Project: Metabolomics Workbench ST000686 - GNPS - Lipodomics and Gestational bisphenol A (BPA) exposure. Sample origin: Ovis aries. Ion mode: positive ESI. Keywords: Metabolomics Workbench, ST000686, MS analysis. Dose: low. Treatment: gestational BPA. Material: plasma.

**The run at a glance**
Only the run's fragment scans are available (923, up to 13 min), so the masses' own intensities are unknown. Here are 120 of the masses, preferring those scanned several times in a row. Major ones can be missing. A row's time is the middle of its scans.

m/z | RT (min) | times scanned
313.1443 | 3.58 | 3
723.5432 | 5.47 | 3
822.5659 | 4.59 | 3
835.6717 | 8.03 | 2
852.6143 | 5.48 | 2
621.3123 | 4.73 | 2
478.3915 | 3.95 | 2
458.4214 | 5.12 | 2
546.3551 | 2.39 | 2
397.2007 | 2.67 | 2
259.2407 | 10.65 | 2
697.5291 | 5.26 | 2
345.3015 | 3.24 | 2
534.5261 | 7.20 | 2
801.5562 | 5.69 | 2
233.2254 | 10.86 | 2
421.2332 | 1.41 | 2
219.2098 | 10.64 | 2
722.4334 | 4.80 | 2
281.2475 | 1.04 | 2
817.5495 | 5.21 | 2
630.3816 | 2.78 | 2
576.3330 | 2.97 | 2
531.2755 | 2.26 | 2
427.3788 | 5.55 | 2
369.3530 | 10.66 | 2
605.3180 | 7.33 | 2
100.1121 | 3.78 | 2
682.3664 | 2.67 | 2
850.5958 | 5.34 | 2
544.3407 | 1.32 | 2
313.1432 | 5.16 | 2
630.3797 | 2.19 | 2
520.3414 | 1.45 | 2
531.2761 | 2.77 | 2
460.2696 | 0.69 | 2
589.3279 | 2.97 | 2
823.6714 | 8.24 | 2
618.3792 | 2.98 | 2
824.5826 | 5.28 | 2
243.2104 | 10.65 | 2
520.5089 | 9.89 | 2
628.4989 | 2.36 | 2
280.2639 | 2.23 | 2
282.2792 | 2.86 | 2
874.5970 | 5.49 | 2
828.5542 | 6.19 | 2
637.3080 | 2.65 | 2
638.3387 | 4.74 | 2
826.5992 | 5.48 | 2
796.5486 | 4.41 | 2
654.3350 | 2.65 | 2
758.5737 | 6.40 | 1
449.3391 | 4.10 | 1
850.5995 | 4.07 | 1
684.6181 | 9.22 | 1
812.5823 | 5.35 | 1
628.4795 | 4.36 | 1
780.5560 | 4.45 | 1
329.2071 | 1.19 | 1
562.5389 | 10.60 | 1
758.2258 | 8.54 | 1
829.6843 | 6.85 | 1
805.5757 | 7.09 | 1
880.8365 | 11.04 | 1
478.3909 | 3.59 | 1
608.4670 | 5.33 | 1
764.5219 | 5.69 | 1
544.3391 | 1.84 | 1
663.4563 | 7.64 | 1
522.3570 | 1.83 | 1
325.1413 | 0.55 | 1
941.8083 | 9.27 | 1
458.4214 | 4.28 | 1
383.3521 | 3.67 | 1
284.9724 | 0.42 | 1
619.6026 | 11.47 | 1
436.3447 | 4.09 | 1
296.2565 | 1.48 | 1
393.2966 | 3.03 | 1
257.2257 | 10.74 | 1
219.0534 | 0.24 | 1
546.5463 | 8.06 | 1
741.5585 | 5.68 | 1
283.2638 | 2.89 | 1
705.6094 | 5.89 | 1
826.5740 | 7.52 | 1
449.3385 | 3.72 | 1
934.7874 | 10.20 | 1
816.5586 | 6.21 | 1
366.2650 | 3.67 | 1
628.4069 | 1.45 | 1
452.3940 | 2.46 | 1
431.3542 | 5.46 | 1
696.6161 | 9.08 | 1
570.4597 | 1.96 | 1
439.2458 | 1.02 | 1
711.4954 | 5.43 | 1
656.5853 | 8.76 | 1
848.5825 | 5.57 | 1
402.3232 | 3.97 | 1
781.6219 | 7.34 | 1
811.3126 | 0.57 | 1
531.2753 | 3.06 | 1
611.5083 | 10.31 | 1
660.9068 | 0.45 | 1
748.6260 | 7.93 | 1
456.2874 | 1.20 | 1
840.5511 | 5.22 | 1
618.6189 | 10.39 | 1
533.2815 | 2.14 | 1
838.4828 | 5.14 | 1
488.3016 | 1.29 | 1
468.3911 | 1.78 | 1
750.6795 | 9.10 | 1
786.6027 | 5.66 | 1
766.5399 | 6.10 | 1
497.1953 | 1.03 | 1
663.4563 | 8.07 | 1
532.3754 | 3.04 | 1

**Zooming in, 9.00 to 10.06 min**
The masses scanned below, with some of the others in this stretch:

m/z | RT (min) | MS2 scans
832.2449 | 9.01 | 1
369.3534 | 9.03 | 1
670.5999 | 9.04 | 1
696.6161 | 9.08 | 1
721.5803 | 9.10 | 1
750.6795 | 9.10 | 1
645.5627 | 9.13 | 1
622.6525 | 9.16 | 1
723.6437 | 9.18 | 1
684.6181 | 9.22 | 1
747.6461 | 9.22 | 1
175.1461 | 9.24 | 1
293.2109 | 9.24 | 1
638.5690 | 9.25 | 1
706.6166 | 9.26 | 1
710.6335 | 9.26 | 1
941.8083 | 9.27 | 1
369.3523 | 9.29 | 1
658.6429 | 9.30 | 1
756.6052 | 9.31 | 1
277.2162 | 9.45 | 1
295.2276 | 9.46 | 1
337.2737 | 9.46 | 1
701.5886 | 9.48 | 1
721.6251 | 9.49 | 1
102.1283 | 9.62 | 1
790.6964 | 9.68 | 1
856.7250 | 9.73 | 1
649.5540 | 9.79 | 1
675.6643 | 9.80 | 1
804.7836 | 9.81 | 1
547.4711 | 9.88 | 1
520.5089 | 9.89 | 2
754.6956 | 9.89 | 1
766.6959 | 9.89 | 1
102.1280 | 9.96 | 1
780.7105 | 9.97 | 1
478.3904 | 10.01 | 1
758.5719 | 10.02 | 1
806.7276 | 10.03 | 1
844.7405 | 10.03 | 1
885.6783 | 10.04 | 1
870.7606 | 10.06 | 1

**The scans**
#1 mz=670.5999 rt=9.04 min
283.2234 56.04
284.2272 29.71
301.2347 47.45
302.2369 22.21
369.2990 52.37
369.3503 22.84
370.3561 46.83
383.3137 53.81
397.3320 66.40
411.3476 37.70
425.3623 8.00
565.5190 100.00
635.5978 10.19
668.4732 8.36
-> Ion C40H80NO6+, likely [M+NH4]+ of C40H76O6; structure open. Estimated probability 1.00. Likely class: Glycerolipids.
Peak assignments: m/z 301.2347 C17H33O4+; m/z 369.2990 C22H41O4+; m/z 383.3137 C23H43O4+; m/z 397.3320 C24H45O4+; m/z 411.3476 C25H47O4+; m/z 425.3623 C26H49O4+; m/z 565.5190 C36H69O4+ loss of C4H11NO2

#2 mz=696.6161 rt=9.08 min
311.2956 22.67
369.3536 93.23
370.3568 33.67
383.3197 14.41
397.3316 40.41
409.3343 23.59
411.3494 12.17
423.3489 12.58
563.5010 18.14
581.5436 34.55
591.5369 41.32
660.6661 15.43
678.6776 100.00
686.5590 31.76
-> Best ion formula, uncertain: C42H82NO6+. Estimated probability 0.52.
Peak assignments: m/z 311.2956 C20H39O2+; m/z 369.3536 C27H45+; m/z 397.3316 C24H45O4+; m/z 411.3494 C25H47O4+; m/z 423.3489 C26H47O4+; m/z 563.5010 C36H67O4+ loss of C6H15NO2

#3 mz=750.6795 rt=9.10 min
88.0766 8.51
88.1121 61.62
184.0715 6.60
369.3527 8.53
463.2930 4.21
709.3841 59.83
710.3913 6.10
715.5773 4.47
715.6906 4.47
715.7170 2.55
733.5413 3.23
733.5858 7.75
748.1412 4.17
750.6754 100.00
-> Fragments with one fitting formula: 88.1121 C5H14N+, 88.0766 C4H10NO+.

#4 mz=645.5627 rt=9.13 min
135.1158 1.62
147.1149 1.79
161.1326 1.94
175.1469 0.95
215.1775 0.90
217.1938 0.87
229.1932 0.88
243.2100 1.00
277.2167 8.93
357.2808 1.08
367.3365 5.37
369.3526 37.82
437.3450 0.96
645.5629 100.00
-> A weak lead: CE 18:4, C45H72O2, [M+H]+. Estimated probability 0.60.
Peak assignments: m/z 135.1158 C10H15+; m/z 161.1326 C12H17+; m/z 277.2167 C18H29O2+; m/z 367.3365 C27H43+; m/z 369.3526 C27H45+; m/z 645.5629 C45H73O2+ (precursor)

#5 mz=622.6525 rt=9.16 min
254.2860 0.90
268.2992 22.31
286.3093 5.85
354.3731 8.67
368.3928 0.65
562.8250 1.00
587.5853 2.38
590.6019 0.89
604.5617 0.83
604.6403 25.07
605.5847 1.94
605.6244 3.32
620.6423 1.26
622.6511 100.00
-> Ion C41H84NO2+, likely [M+H]+ of C41H83NO2; structure open. Estimated probability 0.97. Likely class: Fatty Acyls.
Possible structures for C41H83NO2 [M+H]+ (probability): CCCCCCCCCCCCCCCCCCCCCCC(=O)NC(C)C(O)CCCCCCCCCCCCCCC (in silico), p=19%; not listed, p=81%
Peak assignments: m/z 268.2992 C18H38N+; m/z 286.3093 C18H40NO+; m/z 354.3731 C23H48NO+; m/z 604.6403 C41H82NO+ loss of H2O; m/z 605.6244 C41H81O2+ loss of NH3; m/z 622.6511 C41H84NO2+ (precursor)

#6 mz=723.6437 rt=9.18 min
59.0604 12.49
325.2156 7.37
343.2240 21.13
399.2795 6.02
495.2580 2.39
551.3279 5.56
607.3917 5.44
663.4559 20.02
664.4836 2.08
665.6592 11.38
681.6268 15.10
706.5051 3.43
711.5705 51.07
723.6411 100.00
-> Losses from the precursor: C2H2O to 681.6268. Fragments with one fitting formula: 59.0604 C2H7N2+.

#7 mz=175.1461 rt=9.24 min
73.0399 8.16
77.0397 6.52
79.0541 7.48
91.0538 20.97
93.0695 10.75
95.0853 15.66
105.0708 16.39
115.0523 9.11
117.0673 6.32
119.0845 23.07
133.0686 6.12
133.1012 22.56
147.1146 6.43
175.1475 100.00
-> Losses from the precursor: C2H4 to 147.1146. Fragments with one fitting formula: 95.0853 C7H11+, 93.0695 C7H9+, 79.0541 C6H7+, 73.0399 C2H5N2O+.

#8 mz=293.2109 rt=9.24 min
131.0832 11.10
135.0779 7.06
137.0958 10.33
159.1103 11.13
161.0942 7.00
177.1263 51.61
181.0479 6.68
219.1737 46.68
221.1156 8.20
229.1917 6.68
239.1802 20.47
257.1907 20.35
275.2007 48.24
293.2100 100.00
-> Best ion formula, uncertain: C18H29O3+. Estimated probability 0.88.
Peak assignments: m/z 137.0958 C9H13O+ loss of C9H16O2; m/z 177.1263 C12H17O+ loss of C6H12O2; m/z 219.1737 C15H23O+ loss of C3H6O2; m/z 221.1156 C13H17O3+ loss of C5H12; m/z 239.1802 C18H23+ loss of 3 H2O; m/z 257.1907 C18H25O+ loss of 2 H2O; m/z 275.2007 C18H27O2+ loss of H2O; m/z 293.2100 C18H29O3+ (precursor)

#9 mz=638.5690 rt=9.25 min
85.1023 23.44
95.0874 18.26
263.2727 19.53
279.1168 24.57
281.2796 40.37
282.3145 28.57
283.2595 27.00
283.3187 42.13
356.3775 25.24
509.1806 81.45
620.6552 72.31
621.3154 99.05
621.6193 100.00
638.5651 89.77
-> Best ion formula, uncertain: C39H76NO5+. This scan alone may not settle the call.

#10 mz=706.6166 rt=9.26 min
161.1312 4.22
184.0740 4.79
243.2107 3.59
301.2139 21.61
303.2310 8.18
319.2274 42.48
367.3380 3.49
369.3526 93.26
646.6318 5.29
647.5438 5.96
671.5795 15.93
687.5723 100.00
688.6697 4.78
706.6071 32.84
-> Best ion formula, uncertain: C47H80NO3+. Estimated probability 0.76.
Peak assignments: m/z 161.1312 C12H17+; m/z 301.2139 C20H29O2+; m/z 303.2310 C20H31O2+; m/z 319.2274 C20H31O3+; m/z 369.3526 C27H45+; m/z 647.5438 C44H71O3+ loss of C3H9N; m/z 671.5795 C47H75O2+ loss of H2O + NH3; m/z 706.6071 C47H80NO3+ (precursor)

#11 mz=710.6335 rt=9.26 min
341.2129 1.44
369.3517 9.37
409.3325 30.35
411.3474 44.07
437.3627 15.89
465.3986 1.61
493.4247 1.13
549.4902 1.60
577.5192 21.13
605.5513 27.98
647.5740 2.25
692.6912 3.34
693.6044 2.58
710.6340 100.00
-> triacylglycerol; TG 40:1; C43H80O6; [M+NH4]+.
Peak assignments: m/z 369.3517 C27H45+; m/z 409.3325 C25H45O4+; m/z 411.3474 C25H47O4+; m/z 437.3627 C27H49O4+; m/z 577.5192 C37H69O4+ loss of C6H15NO2; m/z 605.5513 C39H73O4+ loss of C4H11NO2; m/z 693.6044 C43H81O6+ loss of NH3; m/z 710.6340 C43H84NO6+ (precursor)

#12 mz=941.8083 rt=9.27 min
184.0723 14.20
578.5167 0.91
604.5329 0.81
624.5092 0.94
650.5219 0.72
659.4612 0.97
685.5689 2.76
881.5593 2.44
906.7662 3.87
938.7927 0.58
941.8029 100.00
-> Best ion formula, uncertain: C55H110N2O7P+. Estimated probability 0.59.
Possible structures for C55H109N2O7P [M+H]+ (probability): CCCCCCCCCCCC=CC(OC(=O)CCCCCCCCCCCCCCC)C(COP(=O)([O-])OCC[N+](C)(C)C)NC(=O)CCCCCCCCCCCCCCCCC, p=7%; CCCCCCCCCCCCCC=CC(OC(=O)CCCCCCCCCCCCCCC)C(COP(=O)([O-])OCC[N+](C)(C)C)NC(=O)CCCCCCCCCCCCCCC, p=4%; not listed, p=89%
Peak assignments: m/z 184.0723 C5H15NO4P+; m/z 578.5167 C36H68NO4+; m/z 624.5092 C37H71NO4P+; m/z 906.7662 C55H105NO6P+ loss of H2O + NH3; m/z 941.8029 C55H110N2O7P+ (precursor)

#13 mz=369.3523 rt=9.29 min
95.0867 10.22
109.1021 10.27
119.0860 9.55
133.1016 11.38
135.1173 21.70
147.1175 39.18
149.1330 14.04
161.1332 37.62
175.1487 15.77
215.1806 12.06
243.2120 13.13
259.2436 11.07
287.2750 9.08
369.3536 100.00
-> Composition C27H45+; not identified further. Estimated probability 1.00. Likely class: Steroids and steroid derivatives.
Peak assignments: m/z 95.0867 C7H11+; m/z 109.1021 C8H13+; m/z 119.0860 C9H11+; m/z 133.1016 C10H13+; m/z 135.1173 C10H15+; m/z 147.1175 C11H15+; m/z 149.1330 C11H17+; m/z 161.1332 C12H17+; m/z 175.1487 C13H19+ loss of C14H26; m/z 215.1806 C16H23+ loss of C11H22; m/z 243.2120 C18H27+ loss of C9H18; m/z 259.2436 C19H31+ loss of C8H14; m/z 287.2750 C21H35+ loss of C6H10; m/z 369.3536 C27H45+ (precursor)

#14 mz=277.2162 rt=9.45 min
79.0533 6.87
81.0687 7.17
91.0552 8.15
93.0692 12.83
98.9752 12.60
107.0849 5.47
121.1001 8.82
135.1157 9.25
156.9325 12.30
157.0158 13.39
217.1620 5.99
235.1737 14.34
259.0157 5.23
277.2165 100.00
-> Composition C18H29O2+; not identified further.

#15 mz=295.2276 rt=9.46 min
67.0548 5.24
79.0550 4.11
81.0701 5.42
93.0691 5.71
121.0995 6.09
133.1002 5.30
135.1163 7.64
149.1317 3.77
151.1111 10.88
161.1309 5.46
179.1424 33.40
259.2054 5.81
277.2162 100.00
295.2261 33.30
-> Composition C18H31O3+; not identified further. Estimated probability 1.00.
Peak assignments: m/z 67.0548 C5H7+; m/z 79.0550 C6H7+; m/z 81.0701 C6H9+; m/z 93.0691 C7H9+; m/z 133.1002 C10H13+ loss of C8H18O3; m/z 135.1163 C10H15+ loss of C8H16O3; m/z 151.1111 C10H15O+ loss of C8H16O2; m/z 161.1309 C12H17+ loss of C6H14O3; m/z 179.1424 C12H19O+ loss of C6H12O2; m/z 259.2054 C18H27O+ loss of 2 H2O; m/z 277.2162 C18H29O2+ loss of H2O; m/z 295.2261 C18H31O3+ (precursor)

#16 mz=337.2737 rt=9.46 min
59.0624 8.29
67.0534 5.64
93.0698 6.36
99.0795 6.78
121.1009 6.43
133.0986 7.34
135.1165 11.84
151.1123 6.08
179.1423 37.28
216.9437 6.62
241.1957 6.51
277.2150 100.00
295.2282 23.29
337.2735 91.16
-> Likely the lipid FA 21:3;O (C21H36O3, [M+H]+). Estimated probability 0.78.
Peak assignments: m/z 67.0534 C5H7+; m/z 93.0698 C7H9+; m/z 99.0795 C6H11O+; m/z 121.1009 C9H13+; m/z 135.1165 C10H15+; m/z 151.1123 C10H15O+ loss of C11H22O2; m/z 179.1423 C12H19O+ loss of C9H18O2; m/z 241.1957 C18H25+; m/z 277.2150 C18H29O2+ loss of C3H8O; m/z 295.2282 C18H31O3+ loss of C3H6; m/z 337.2735 C21H37O3+ (precursor)

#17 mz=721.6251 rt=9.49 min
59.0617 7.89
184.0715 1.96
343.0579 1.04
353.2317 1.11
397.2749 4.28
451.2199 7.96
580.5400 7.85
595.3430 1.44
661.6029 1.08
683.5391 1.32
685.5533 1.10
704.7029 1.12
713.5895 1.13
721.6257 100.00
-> Losses from the precursor: C2H4O2 to 661.6029. Fragments with one fitting formula: 59.0617 C2H7N2+.

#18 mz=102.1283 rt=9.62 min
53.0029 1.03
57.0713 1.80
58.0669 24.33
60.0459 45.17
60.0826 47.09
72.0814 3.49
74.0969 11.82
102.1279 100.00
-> Best ion formula, uncertain: C6H16N+. Some main peaks are unassigned, so the spectrum may be mixed.

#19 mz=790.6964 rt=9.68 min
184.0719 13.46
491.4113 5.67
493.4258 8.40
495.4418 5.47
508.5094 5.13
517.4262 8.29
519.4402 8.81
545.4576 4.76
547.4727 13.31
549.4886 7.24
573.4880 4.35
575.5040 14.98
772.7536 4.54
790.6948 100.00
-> Precursor ion composition C49H92NO6+; no structure assigned.
Peak assignments: m/z 491.4113 C31H55O4+; m/z 493.4258 C31H57O4+; m/z 495.4418 C31H59O4+; m/z 508.5094 C33H66NO2+; m/z 517.4262 C33H57O4+; m/z 519.4402 C33H59O4+; m/z 545.4576 C35H61O4+; m/z 547.4727 C35H63O4+; m/z 549.4886 C35H65O4+; m/z 573.4880 C37H65O4+; m/z 575.5040 C37H67O4+; m/z 790.6948 C49H92NO6+ (precursor)

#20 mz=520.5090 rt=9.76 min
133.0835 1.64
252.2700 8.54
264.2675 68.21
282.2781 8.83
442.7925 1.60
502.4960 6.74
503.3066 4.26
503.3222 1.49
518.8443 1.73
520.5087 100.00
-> ceramide; Cer 18:1;O2/16:0; C34H67NO3; [M+H-H2O]+.
Peak assignments: m/z 252.2700 C17H34N+; m/z 264.2675 C18H34N+; m/z 282.2781 C18H36NO+; m/z 502.4960 C34H64NO+ loss of H2O; m/z 520.5087 C34H66NO2+ (precursor)

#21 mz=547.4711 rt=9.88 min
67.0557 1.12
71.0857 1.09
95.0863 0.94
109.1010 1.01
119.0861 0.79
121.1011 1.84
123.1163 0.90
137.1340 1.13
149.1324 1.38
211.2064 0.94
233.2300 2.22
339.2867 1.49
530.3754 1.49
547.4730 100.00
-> Best ion formula, uncertain: C35H63O4+. This scan alone may not settle the call. Estimated probability 0.73.
Peak assignments: m/z 71.0857 C5H11+; m/z 95.0863 C7H11+; m/z 109.1010 C8H13+; m/z 119.0861 C9H11+; m/z 121.1011 C9H13+; m/z 123.1163 C9H15+; m/z 149.1324 C11H17+; m/z 211.2064 C14H27O+; m/z 339.2867 C21H39O3+; m/z 547.4730 C35H63O4+ (precursor)

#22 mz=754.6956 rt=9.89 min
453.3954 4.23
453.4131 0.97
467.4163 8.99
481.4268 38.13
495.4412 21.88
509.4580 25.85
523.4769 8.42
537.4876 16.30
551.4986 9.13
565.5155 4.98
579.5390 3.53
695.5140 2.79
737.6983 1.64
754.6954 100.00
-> [M+NH4]+ of TG 43:0, C46H88O6 (rule-based lipid annotation).
Peak assignments: m/z 453.3954 C28H53O4+; m/z 481.4268 C30H57O4+; m/z 495.4412 C31H59O4+; m/z 509.4580 C32H61O4+; m/z 537.4876 C34H65O4+; m/z 551.4986 C35H67O4+; m/z 565.5155 C36H69O4+ loss of C10H23NO2; m/z 579.5390 C37H71O4+ loss of C9H21NO2; m/z 754.6954 C46H92NO6+ (precursor)

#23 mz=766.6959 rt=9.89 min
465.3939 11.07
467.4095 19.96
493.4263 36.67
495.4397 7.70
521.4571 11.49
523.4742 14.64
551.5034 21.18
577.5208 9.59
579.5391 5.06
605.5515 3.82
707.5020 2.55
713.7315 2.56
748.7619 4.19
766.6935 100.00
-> Level 3: TG 44:1 | C47H88O6 | [M+NH4]+.
Peak assignments: m/z 465.3939 C29H53O4+; m/z 467.4095 C29H55O4+; m/z 493.4263 C31H57O4+; m/z 495.4397 C31H59O4+; m/z 521.4571 C33H61O4+; m/z 523.4742 C33H63O4+; m/z 551.5034 C35H67O4+; m/z 577.5208 C37H69O4+ loss of C10H23NO2; m/z 605.5515 C39H73O4+ loss of C8H19NO2; m/z 766.6935 C47H92NO6+ (precursor)

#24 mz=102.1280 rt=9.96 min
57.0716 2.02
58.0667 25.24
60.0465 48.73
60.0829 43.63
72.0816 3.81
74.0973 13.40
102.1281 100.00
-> Best ion formula, uncertain: C6H16N+. Some main peaks are unassigned, so the spectrum may be mixed.

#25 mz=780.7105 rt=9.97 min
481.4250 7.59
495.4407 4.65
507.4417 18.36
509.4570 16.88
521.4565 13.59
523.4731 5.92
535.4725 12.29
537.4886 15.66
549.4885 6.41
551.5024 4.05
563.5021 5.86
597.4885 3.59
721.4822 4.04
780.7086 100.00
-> Level 3: TG 45:1 | C48H90O6 | [M+NH4]+.
Peak assignments: m/z 481.4250 C30H57O4+; m/z 495.4407 C31H59O4+; m/z 507.4417 C32H59O4+; m/z 509.4570 C32H61O4+; m/z 521.4565 C33H61O4+; m/z 523.4731 C33H63O4+; m/z 535.4725 C34H63O4+; m/z 537.4886 C34H65O4+; m/z 549.4885 C35H65O4+; m/z 551.5024 C35H67O4+; m/z 563.5021 C36H67O4+; m/z 780.7086 C48H94NO6+ (precursor)

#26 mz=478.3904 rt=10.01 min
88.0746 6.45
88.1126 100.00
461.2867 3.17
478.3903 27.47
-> Best ion formula, uncertain: C29H52NO4+. Estimated probability 0.63. Likely class: Steroids and steroid derivatives.
Peak assignments: m/z 88.0746 C4H10NO+; m/z 88.1126 C5H14N+; m/z 478.3903 C29H52NO4+ (precursor)

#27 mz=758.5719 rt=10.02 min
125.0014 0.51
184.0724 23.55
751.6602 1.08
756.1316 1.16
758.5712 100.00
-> Likely the lipid PC 34:2 (C42H80NO8P, [M+H]+). Estimated probability 0.82.
Peak assignments: m/z 184.0724 C5H15NO4P+; m/z 758.5712 C42H81NO8P+ (precursor)

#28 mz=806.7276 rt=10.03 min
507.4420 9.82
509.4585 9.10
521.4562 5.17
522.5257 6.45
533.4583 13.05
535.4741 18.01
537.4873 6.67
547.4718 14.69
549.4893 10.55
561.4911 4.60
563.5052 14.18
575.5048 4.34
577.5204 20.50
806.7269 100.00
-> Composition C50H96NO6+; not identified further. Estimated probability 0.98. Likely class: Glycerolipids.
Peak assignments: m/z 507.4420 C32H59O4+; m/z 509.4585 C32H61O4+; m/z 521.4562 C33H61O4+; m/z 522.5257 C34H68NO2+; m/z 533.4583 C34H61O4+; m/z 535.4741 C34H63O4+; m/z 537.4873 C34H65O4+; m/z 547.4718 C35H63O4+; m/z 549.4893 C35H65O4+; m/z 561.4911 C36H65O4+; m/z 563.5052 C36H67O4+; m/z 575.5048 C37H67O4+; m/z 577.5204 C37H69O4+; m/z 806.7269 C50H96NO6+ (precursor)

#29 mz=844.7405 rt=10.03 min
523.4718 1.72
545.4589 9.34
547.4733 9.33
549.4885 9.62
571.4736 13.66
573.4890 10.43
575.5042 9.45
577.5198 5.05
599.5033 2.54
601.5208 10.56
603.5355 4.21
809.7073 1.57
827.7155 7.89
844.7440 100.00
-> Level 3: TG 50:4 | C53H94O6 | [M+NH4]+.
Peak assignments: m/z 523.4718 C33H63O4+; m/z 545.4589 C35H61O4+; m/z 547.4733 C35H63O4+; m/z 549.4885 C35H65O4+; m/z 571.4736 C37H63O4+; m/z 573.4890 C37H65O4+; m/z 575.5042 C37H67O4+; m/z 577.5198 C37H69O4+; m/z 599.5033 C39H67O4+; m/z 601.5208 C39H69O4+; m/z 603.5355 C39H71O4+; m/z 809.7073 C53H93O5+ loss of H2O + NH3; m/z 827.7155 C53H95O6+ loss of NH3; m/z 844.7440 C53H98NO6+ (precursor)

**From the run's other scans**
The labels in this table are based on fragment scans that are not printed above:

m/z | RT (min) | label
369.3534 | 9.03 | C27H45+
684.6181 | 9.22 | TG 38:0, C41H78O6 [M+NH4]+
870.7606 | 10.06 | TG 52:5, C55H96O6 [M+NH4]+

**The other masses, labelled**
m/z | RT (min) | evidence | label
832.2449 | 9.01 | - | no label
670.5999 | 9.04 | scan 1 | probably C40H76O6 [M+NH4]+
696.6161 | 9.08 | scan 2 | tentatively C42H82NO6+
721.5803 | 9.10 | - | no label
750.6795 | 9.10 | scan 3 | no label
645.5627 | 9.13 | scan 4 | tentatively CE 18:4, C45H72O2 [M+H]+
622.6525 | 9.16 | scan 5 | probably C41H83NO2 [M+H]+
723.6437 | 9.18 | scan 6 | no label
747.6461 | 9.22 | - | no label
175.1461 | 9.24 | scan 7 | no label
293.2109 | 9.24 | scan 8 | tentatively C18H29O3+
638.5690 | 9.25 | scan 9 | tentatively C39H76NO5+
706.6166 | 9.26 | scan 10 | tentatively C47H80NO3+
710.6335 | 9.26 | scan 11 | TG 40:1, C43H80O6 [M+NH4]+
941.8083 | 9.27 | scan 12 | tentatively C55H110N2O7P+
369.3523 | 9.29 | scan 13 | C27H45+
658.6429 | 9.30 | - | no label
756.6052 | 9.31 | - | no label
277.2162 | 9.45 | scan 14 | probably C18H29O2+
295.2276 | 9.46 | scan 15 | C18H31O3+
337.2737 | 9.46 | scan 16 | likely FA 21:3;O, C21H36O3 [M+H]+
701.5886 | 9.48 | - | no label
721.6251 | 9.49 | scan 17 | no label
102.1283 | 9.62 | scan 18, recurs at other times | tentatively C6H16N+ (the spectrum may be mixed) (perhaps background, or a peak's tail)
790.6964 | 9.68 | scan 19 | C49H92NO6+
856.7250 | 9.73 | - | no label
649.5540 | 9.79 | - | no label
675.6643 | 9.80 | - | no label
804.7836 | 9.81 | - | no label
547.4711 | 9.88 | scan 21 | tentatively C35H63O4+
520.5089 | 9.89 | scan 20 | Cer 18:1;O2/16:0, C34H67NO3 [M+H-H2O]+
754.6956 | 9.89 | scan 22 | TG 43:0, C46H88O6 [M+NH4]+
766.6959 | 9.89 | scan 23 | TG 44:1, C47H88O6 [M+NH4]+
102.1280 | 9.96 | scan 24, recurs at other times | tentatively C6H16N+ (the spectrum may be mixed) (perhaps background, or a peak's tail)
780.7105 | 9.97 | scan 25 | TG 45:1, C48H90O6 [M+NH4]+
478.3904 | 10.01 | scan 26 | tentatively C29H52NO4+
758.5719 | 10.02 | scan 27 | likely PC 34:2, C42H80NO8P [M+H]+
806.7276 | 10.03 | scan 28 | C50H96NO6+
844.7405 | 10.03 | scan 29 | TG 50:4, C53H94O6 [M+NH4]+
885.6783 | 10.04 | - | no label